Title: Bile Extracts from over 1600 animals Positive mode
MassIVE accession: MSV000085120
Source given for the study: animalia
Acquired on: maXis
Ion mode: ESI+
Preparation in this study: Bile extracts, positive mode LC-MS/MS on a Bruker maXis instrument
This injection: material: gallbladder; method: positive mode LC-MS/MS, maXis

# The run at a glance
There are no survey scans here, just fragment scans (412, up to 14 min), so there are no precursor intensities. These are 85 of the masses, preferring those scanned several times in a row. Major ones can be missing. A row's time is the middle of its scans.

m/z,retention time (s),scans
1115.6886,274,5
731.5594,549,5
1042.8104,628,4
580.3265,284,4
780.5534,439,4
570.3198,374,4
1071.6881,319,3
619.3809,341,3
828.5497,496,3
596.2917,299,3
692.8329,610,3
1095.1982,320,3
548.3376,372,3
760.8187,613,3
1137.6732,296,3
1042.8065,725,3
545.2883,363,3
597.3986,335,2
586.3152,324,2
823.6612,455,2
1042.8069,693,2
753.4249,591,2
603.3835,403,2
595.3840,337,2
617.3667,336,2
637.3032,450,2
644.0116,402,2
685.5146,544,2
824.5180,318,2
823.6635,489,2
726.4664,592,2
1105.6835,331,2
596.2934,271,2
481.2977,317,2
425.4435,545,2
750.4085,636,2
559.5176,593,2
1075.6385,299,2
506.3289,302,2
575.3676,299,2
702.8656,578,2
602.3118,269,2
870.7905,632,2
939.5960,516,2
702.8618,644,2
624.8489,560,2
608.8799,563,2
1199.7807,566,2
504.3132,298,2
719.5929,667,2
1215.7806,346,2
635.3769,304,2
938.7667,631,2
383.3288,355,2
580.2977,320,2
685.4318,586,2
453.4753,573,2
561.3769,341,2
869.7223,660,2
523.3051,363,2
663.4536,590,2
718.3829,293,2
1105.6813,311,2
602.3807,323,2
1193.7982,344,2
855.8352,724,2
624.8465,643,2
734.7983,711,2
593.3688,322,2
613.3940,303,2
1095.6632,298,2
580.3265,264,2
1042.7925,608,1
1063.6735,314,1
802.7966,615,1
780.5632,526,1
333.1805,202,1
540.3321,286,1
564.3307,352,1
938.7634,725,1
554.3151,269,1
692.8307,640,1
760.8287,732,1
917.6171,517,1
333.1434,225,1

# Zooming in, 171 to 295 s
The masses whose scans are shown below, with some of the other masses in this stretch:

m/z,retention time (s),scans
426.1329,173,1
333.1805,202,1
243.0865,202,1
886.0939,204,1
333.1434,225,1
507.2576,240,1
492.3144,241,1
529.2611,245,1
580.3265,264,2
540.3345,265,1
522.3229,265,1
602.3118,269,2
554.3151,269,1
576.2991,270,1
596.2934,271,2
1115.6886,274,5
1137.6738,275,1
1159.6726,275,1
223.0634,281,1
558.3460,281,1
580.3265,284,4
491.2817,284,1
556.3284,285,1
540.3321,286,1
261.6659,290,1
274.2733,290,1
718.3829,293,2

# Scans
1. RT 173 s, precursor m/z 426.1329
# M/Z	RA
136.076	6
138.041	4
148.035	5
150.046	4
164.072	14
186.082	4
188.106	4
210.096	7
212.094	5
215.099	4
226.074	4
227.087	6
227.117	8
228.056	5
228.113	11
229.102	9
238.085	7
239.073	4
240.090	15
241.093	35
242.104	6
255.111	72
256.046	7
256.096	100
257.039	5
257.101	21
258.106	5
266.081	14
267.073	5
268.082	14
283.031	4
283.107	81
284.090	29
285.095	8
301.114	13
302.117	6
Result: Ranked ion formulas (unconfirmed): C18H24N3O7S+, score 0.15.

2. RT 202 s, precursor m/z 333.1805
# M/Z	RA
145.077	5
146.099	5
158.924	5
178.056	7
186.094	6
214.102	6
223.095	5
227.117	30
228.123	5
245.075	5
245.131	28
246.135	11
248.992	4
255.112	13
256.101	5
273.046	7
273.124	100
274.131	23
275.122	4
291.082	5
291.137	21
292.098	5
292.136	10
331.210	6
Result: C18H25N2O4+; most likely C18H24N2O4 as [M+H]+. No structure assigned. A better scan would help confirm this. Estimated probability 0.72.
Peaks:
  273.124 C15H17N2O3+ (C3H8O lost)
  255.112 C15H15N2O2+
  228.123 C11H18NO4+ (C7H7N lost)
  227.117 C14H15N2O+ (C4H10O3 lost)
  223.095 C12H15O4+ (C6H10N2 lost)
  145.077 C9H9N2+ (C9H16O4 lost)

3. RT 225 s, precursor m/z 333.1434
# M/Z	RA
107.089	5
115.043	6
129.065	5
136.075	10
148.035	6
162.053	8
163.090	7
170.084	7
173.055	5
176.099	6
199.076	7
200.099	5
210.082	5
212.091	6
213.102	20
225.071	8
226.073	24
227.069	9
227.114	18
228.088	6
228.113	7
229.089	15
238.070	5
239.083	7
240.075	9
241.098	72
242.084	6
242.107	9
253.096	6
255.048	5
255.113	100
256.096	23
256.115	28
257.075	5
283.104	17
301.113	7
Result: Ion formula probably C17H21N2O5+. This ion alone may not settle the call. Estimated probability 0.79.
Peaks:
  256.096 C15H14NO3+ (C2H7NO2 lost)
  255.113 C15H15N2O2+ (C2H6O3 lost)
  253.096 C15H13N2O2+
  241.098 C14H13N2O2+ (C3H8O3 lost)
  239.083 C14H11N2O2+
  238.070 C11H12NO5+ (C6H9N lost)
  228.088 C10H14NO5+ (C7H7N lost)
  227.069 C14H11O3+ (C3H10N2O2 lost)
  213.102 C13H13N2O+ (C4H8O4 lost)
  212.091 C10H14NO4+ (C7H7NO lost)
  199.076 C13H11O2+ (C4H10N2O3 lost)
  173.055 C6H9N2O4+ (C11H12O lost)
  162.053 C9H8NO2+ (C8H13NO3 lost)
  136.075 C8H10NO+ (C9H11NO4 lost)
  129.065 C5H9N2O2+

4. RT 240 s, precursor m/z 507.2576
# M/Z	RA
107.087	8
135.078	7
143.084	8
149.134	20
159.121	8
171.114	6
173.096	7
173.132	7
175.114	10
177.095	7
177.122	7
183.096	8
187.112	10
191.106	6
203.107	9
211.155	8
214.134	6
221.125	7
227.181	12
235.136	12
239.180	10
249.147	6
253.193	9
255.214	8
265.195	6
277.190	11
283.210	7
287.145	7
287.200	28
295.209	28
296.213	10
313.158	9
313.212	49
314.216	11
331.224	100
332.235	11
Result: Ion formula probably C27H39O9+. Estimated probability 0.80.
Peaks:
  331.224 C21H31O3+ (C6H8O6 lost)
  295.209 C14H31O6+
  287.200 C19H27O2+
  265.195 C20H25+
  253.193 C19H25+
  249.147 C15H21O3+
  239.180 C18H23+
  227.181 C17H23+
  203.107 C13H15O2+
  191.106 C12H15O2+
  187.112 C13H15O+
  173.132 C13H17+
  173.096 C12H13O+
  143.084 C11H11+
  107.087 C8H11+

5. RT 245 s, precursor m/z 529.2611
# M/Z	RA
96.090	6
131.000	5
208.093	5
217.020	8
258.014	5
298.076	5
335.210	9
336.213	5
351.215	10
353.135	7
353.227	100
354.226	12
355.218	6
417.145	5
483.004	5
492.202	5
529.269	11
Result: Ion formula probably C28H42NaO6S+. This ion alone may not settle the call. Estimated probability 0.88.
Peaks:
  353.227 C22H34NaS+ (C6H8O6 lost)
  353.135 C19H22NaO5+ (C9H20OS lost)

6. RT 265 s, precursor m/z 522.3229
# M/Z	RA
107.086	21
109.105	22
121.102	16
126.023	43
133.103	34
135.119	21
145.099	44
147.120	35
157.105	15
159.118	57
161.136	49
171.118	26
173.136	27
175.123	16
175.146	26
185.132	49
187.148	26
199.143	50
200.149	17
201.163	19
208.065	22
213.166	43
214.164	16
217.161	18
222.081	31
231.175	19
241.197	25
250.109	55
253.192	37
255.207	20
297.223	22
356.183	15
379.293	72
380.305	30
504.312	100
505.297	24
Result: Ion formula probably C29H48NO5S+. Estimated probability 0.69. Likely class: Steroids and steroid derivatives.
Peaks:
  505.297 C29H45O5S+ (NH3 lost)
  504.312 C29H46NO4S+ (H2O lost)
  241.197 C15H29S+
  231.175 C16H23O+
  217.161 C12H25OS+
  213.166 C13H25S+
  208.065 C7H14NO4S+
  201.163 C15H21+
  187.148 C14H19+
  185.132 C14H17+
  175.146 C13H19+
  173.136 C10H21S+
  171.118 C13H15+
  161.136 C9H21S+
  157.105 C9H17S+
  147.120 C8H19S+
  145.099 C11H13+
  133.103 C10H13+
  126.023 C2H8NO3S+
  121.102 C9H13+
  107.086 C8H11+

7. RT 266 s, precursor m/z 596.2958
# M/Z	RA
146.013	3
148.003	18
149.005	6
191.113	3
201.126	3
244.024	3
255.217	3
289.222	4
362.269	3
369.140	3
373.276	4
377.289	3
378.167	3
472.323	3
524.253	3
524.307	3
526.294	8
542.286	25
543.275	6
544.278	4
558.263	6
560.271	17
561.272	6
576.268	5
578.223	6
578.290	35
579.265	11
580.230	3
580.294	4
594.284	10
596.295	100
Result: Ion formula probably C29H51KNO7S+. This ion alone may not settle the call. Estimated probability 0.71.
Peaks:
  596.295 precursor
  578.290 C29H49KNO6S+ (H2O lost)
  543.275 C26H48KO7S+ (C3H3N lost)
  524.307 C28H46NO6S+
  289.222 C16H33O2S+
  201.126 C14H17O+

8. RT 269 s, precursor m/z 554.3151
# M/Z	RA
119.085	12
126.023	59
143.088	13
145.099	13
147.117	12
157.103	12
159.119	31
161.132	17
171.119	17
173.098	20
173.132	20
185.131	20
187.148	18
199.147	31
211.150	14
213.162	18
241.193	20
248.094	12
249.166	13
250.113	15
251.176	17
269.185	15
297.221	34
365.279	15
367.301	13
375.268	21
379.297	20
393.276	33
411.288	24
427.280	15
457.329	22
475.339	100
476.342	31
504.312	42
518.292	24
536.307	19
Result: Ion formula C29H48NO7S+; adduct and structure open. Estimated probability 0.96. Likely class: Steroids and steroid derivatives. A better scan would help confirm this.
Peaks:
  536.307 C29H46NO6S+ (H2O lost)
  518.292 C29H44NO5S+ (2 H2O lost)
  475.339 C29H47O5+ (HNO2S lost)
  457.329 C29H45O4+ (H3NO3S lost)
  427.280 C27H39O4+
  411.288 C27H39O3+
  393.276 C27H37O2+
  379.297 C27H39O+
  249.166 C16H25S+
  248.094 C10H18NO4S+
  241.193 C18H25+
  213.162 C16H21+
  211.150 C13H23S+
  199.147 C15H19+
  187.148 C14H19+
  185.131 C14H17+
  173.132 C13H17+
  173.098 C9H17OS+
  171.119 C10H19S+
  161.132 C12H17+
  159.119 C9H19S+
  157.103 C9H17S+
  147.117 C11H15+
  143.088 C8H15S+
  126.023 C2H8NO3S+
  119.085 C9H11+

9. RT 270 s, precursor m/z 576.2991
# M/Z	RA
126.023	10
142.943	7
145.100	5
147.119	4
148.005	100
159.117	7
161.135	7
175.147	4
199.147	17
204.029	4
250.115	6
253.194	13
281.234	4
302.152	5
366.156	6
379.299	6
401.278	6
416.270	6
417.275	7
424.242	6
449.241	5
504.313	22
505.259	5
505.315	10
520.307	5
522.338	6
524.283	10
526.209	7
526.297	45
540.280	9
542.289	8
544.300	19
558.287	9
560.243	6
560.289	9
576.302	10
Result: Ranked ion formulas (unconfirmed): C31H46NO7S+, score 0.12. Small ions: 159.117 C12H15+.

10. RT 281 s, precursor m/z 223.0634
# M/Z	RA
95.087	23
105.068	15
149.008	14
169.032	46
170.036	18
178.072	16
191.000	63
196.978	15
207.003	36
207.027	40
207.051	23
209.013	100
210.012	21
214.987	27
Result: Likely siloxane background ion. A better scan would help confirm this. Estimated probability 0.93.

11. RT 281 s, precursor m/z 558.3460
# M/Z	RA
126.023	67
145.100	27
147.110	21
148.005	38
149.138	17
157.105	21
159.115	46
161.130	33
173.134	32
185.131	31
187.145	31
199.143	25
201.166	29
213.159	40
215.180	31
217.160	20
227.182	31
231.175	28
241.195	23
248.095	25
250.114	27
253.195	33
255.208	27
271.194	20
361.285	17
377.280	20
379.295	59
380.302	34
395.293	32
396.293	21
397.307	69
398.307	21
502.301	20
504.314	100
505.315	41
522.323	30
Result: C29H52NO7S+; most likely C29H51NO7S as [M+H]+. No structure assigned. Estimated probability 0.82. Likely class: Steroids and steroid derivatives.
Peaks:
  522.323 C29H48NO5S+ (2 H2O lost)
  504.314 C29H46NO4S+ (3 H2O lost)
  397.307 C27H41O2+
  396.293 C23H42NO2S+ (C6H10O5 lost)
  395.293 C27H39O2+
  380.302 C19H42NO6+ (C10H10OS lost)
  377.280 C27H37O+
  255.208 C19H27+
  253.195 C19H25+
  248.095 C10H18NO4S+
  241.195 C18H25+
  231.175 C16H23O+
  227.182 C14H27S+
  215.180 C16H23+
  201.166 C12H25S+
  185.131 C14H17+
  173.134 C10H21S+
  157.105 C9H17S+
  148.005 C4H6NO3S+
  145.100 C11H13+
  126.023 C2H8NO3S+
Chance of each structure for C29H51NO7S [M+H]+:
  CC(CCC(O)C(C)C1CCC2C3CCC4CC(O)CCC4(C)C3CC(O)C12C)C(=O)NCCS(=O)(=O)O (in silico): 0.06
  CC(CCC(O)C(C)C1CCC2C3C(O)CC4CC(O)CCC4(C)C3CCC12C)C(=O)NCCS(=O)(=O)O (in silico): 0.04
  CC(CCCC(C)C1CCC2C3C(O)CC4CC(O)CCC4(C)C3CC(O)C12C)C(=O)NCCS(=O)(=O)O: 0.03
  other: 0.87

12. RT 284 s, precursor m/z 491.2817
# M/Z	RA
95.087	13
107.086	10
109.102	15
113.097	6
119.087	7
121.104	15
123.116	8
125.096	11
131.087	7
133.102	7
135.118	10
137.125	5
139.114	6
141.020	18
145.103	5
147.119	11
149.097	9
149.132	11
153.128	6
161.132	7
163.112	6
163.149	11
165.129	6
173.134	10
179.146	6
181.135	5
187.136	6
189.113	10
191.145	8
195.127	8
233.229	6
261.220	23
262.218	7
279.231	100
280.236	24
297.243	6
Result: C24H43O10+; most likely C24H42O10 as [M+H]+. No structure assigned. Estimated probability 0.90. Likely class: Fatty Acyls.
Peaks:
  297.243 C18H33O3+ (C6H10O7 lost)
  279.231 C18H31O2+
  261.220 C18H29O+
  189.113 C9H17O4+
  163.149 C12H19+
  163.112 C11H15O+
  161.132 C12H17+
  153.128 C10H17O+
  149.132 C11H17+
  149.097 C10H13O+
  135.118 C10H15+
  133.102 C10H13+
  125.096 C8H13O+
  123.116 C9H15+
  119.087 C9H11+
  113.097 C7H13O+
  109.102 C8H13+
  107.086 C8H11+
Chance of each structure for C24H42O10 [M+H]+:
  12-Hydroxy-13-O-glucuronoside-octadec-9Z-enoate, CCCCCC(O)C(CC=CCCCCCCCC(=O)O)OC1OC(C(=O)O)C(O)C(O)C1O: 0.10
  12-O-Glucuronoside-13-hydroxyoctadec-9Z-enoate, CCCCCC(OC1OC(C(=O)O)C(O)C(O)C1O)C(O)CC=CCCCCCCCC(=O)O: 0.10
  9-Hydroxy-10-O-glucuronoside-12Z-octadecenoate, CCCCCC=CCC(OC1OC(C(=O)O)C(O)C(O)C1O)C(O)CCCCCCCC(=O)O: 0.09
  10-Hydroxy-octadec-12Z-enoate-9-glucuronide, CCCCCC=CCC(O)C(CCCCCCCC(=O)O)OC1OC(C(=O)O)C(O)C(O)C1O: 0.04
  other: 0.67

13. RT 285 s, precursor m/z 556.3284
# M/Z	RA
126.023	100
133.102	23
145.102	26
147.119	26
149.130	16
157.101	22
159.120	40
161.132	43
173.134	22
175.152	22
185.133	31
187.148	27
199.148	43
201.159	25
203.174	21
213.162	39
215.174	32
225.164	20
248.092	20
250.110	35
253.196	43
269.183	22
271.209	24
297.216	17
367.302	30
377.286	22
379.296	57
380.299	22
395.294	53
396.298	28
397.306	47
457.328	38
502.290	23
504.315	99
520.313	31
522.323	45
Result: [M+H-H2O]+ of C29H51NO8S; a weak lead is CC(CCC(O)C(C)C(=O)NCCS(=O)(=O)O)C1CCC2C3C(O)CC4CC(O)CCC4(C)C3CC(O)C12C or something close to it. Estimated probability 0.51. Likely class: Steroids and steroid derivatives.
Peaks:
  520.313 C29H46NO5S+ (2 H2O lost)
  457.328 C29H45O4+
  397.306 C27H41O2+
  396.298 C19H42NO7+ (C10H8S lost)
  379.296 C27H39O+
  271.209 C16H31OS+
  250.110 C10H20NO4S+
  248.092 C13H14NO4+
  225.164 C17H21+
  213.162 C16H21+
  199.148 C15H19+
  187.148 C14H19+
  185.133 C14H17+
  175.152 C10H23S+
  173.134 C10H21S+
  161.132 C12H17+
  159.120 C9H19S+
  157.101 C12H13+
  147.119 C8H19S+
  145.102 C11H13+
  133.102 C10H13+
  126.023 C2H8NO3S+

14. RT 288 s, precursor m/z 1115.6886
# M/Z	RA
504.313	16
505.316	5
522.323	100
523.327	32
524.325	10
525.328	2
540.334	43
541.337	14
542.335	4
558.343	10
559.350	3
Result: Ion formula C58H103N2O14S2+; adduct and structure open. Much of the strong signal is not assigned to this ion.

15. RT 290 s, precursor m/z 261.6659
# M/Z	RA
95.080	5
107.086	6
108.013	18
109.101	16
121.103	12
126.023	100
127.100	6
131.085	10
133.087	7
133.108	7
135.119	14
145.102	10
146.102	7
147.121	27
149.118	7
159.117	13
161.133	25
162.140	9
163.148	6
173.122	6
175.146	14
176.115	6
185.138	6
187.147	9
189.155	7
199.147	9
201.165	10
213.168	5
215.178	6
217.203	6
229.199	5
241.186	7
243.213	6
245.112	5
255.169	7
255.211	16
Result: Unknown.

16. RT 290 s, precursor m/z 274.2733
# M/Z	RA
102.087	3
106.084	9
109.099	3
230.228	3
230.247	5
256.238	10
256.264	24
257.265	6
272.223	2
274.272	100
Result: [M+H]+ of C16H35NO2; a weak lead is Lauryldiethanolamine, CCCCCCCCCCCCN(CCO)CCO or something close to it. Estimated probability 0.66.
Peaks:
  274.272 precursor
  256.264 C16H34NO+ (H2O lost)
  230.247 C14H32NO+ (C2H4O lost)
  109.099 C8H13+

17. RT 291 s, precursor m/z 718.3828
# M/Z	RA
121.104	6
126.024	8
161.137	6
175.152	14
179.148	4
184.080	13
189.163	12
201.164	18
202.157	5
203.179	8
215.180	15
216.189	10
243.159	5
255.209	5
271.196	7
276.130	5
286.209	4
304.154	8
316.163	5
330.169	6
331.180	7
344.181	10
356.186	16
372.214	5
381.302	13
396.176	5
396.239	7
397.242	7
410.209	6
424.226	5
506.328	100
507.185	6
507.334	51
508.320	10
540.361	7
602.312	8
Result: C35H60NO12S+; most likely C35H59NO12S as [M+H]+. No structure assigned. A better scan would help confirm this. Estimated probability 0.75.
Peaks:
  507.185 C22H35O11S+
  381.302 C23H41O4+
  330.169 C19H24NO4+
  304.154 C17H22NO4+
  255.209 C19H27+
  243.159 C13H23O4+
  215.180 C16H23+
  203.179 C15H23+
  202.157 C14H20N+
  201.164 C15H21+
  189.163 C14H21+
  175.152 C10H23S+
  161.137 C9H21S+

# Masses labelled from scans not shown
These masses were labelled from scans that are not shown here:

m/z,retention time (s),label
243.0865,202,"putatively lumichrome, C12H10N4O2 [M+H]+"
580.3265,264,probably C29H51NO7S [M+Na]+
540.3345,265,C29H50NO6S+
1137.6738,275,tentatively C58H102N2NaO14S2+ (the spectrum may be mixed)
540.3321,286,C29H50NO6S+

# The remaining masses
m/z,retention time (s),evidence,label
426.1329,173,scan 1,unassigned
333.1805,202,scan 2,probably C18H24N2O4 [M+H]+
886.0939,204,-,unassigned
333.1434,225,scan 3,tentatively C17H21N2O5+
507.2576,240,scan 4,tentatively C27H39O9+
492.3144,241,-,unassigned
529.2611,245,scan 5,tentatively C28H42NaO6S+
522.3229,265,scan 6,tentatively C29H48NO5S+
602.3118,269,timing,probably [M+2Na-H]+ of the molecule that gives 580.3265 (C29H51NO7S)
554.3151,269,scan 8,probably C29H48NO7S+
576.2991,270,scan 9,unassigned
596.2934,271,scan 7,tentatively C29H51KNO7S+
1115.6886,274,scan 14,probably C58H103N2O14S2+ (the spectrum may be mixed)
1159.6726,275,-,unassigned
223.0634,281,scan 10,probably a siloxane background ion
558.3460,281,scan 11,probably C29H51NO7S [M+H]+
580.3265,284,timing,probably [M+Na]+ of the molecule that gives 558.3460 (C29H51NO7S)
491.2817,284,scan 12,probably C24H42O10 [M+H]+
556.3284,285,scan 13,"tentatively CC(CCC(O)C(C)C(=O)NCCS(=O)(=O)O)C1CCC2C3C(O)CC4CC(O)CCC4(C)C3CC(O)C12C or an isomer, C29H51NO8S [M+H-H2O]+"
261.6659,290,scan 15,unassigned
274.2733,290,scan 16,"tentatively Lauryldiethanolamine or an isomer, C16H35NO2 [M+H]+, usually a lab contaminant"
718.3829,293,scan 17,probably C35H59NO12S [M+H]+

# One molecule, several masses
- At 264 s, 2 masses probably come from one molecule, C29H51NO7S: 580.3265 [M+Na]+ and 602.3118 [M+2Na-H]+.
- At 281 s, 2 masses probably come from one molecule, C29H51NO7S: 558.3460 [M+H]+ and 580.3265 [M+Na]+.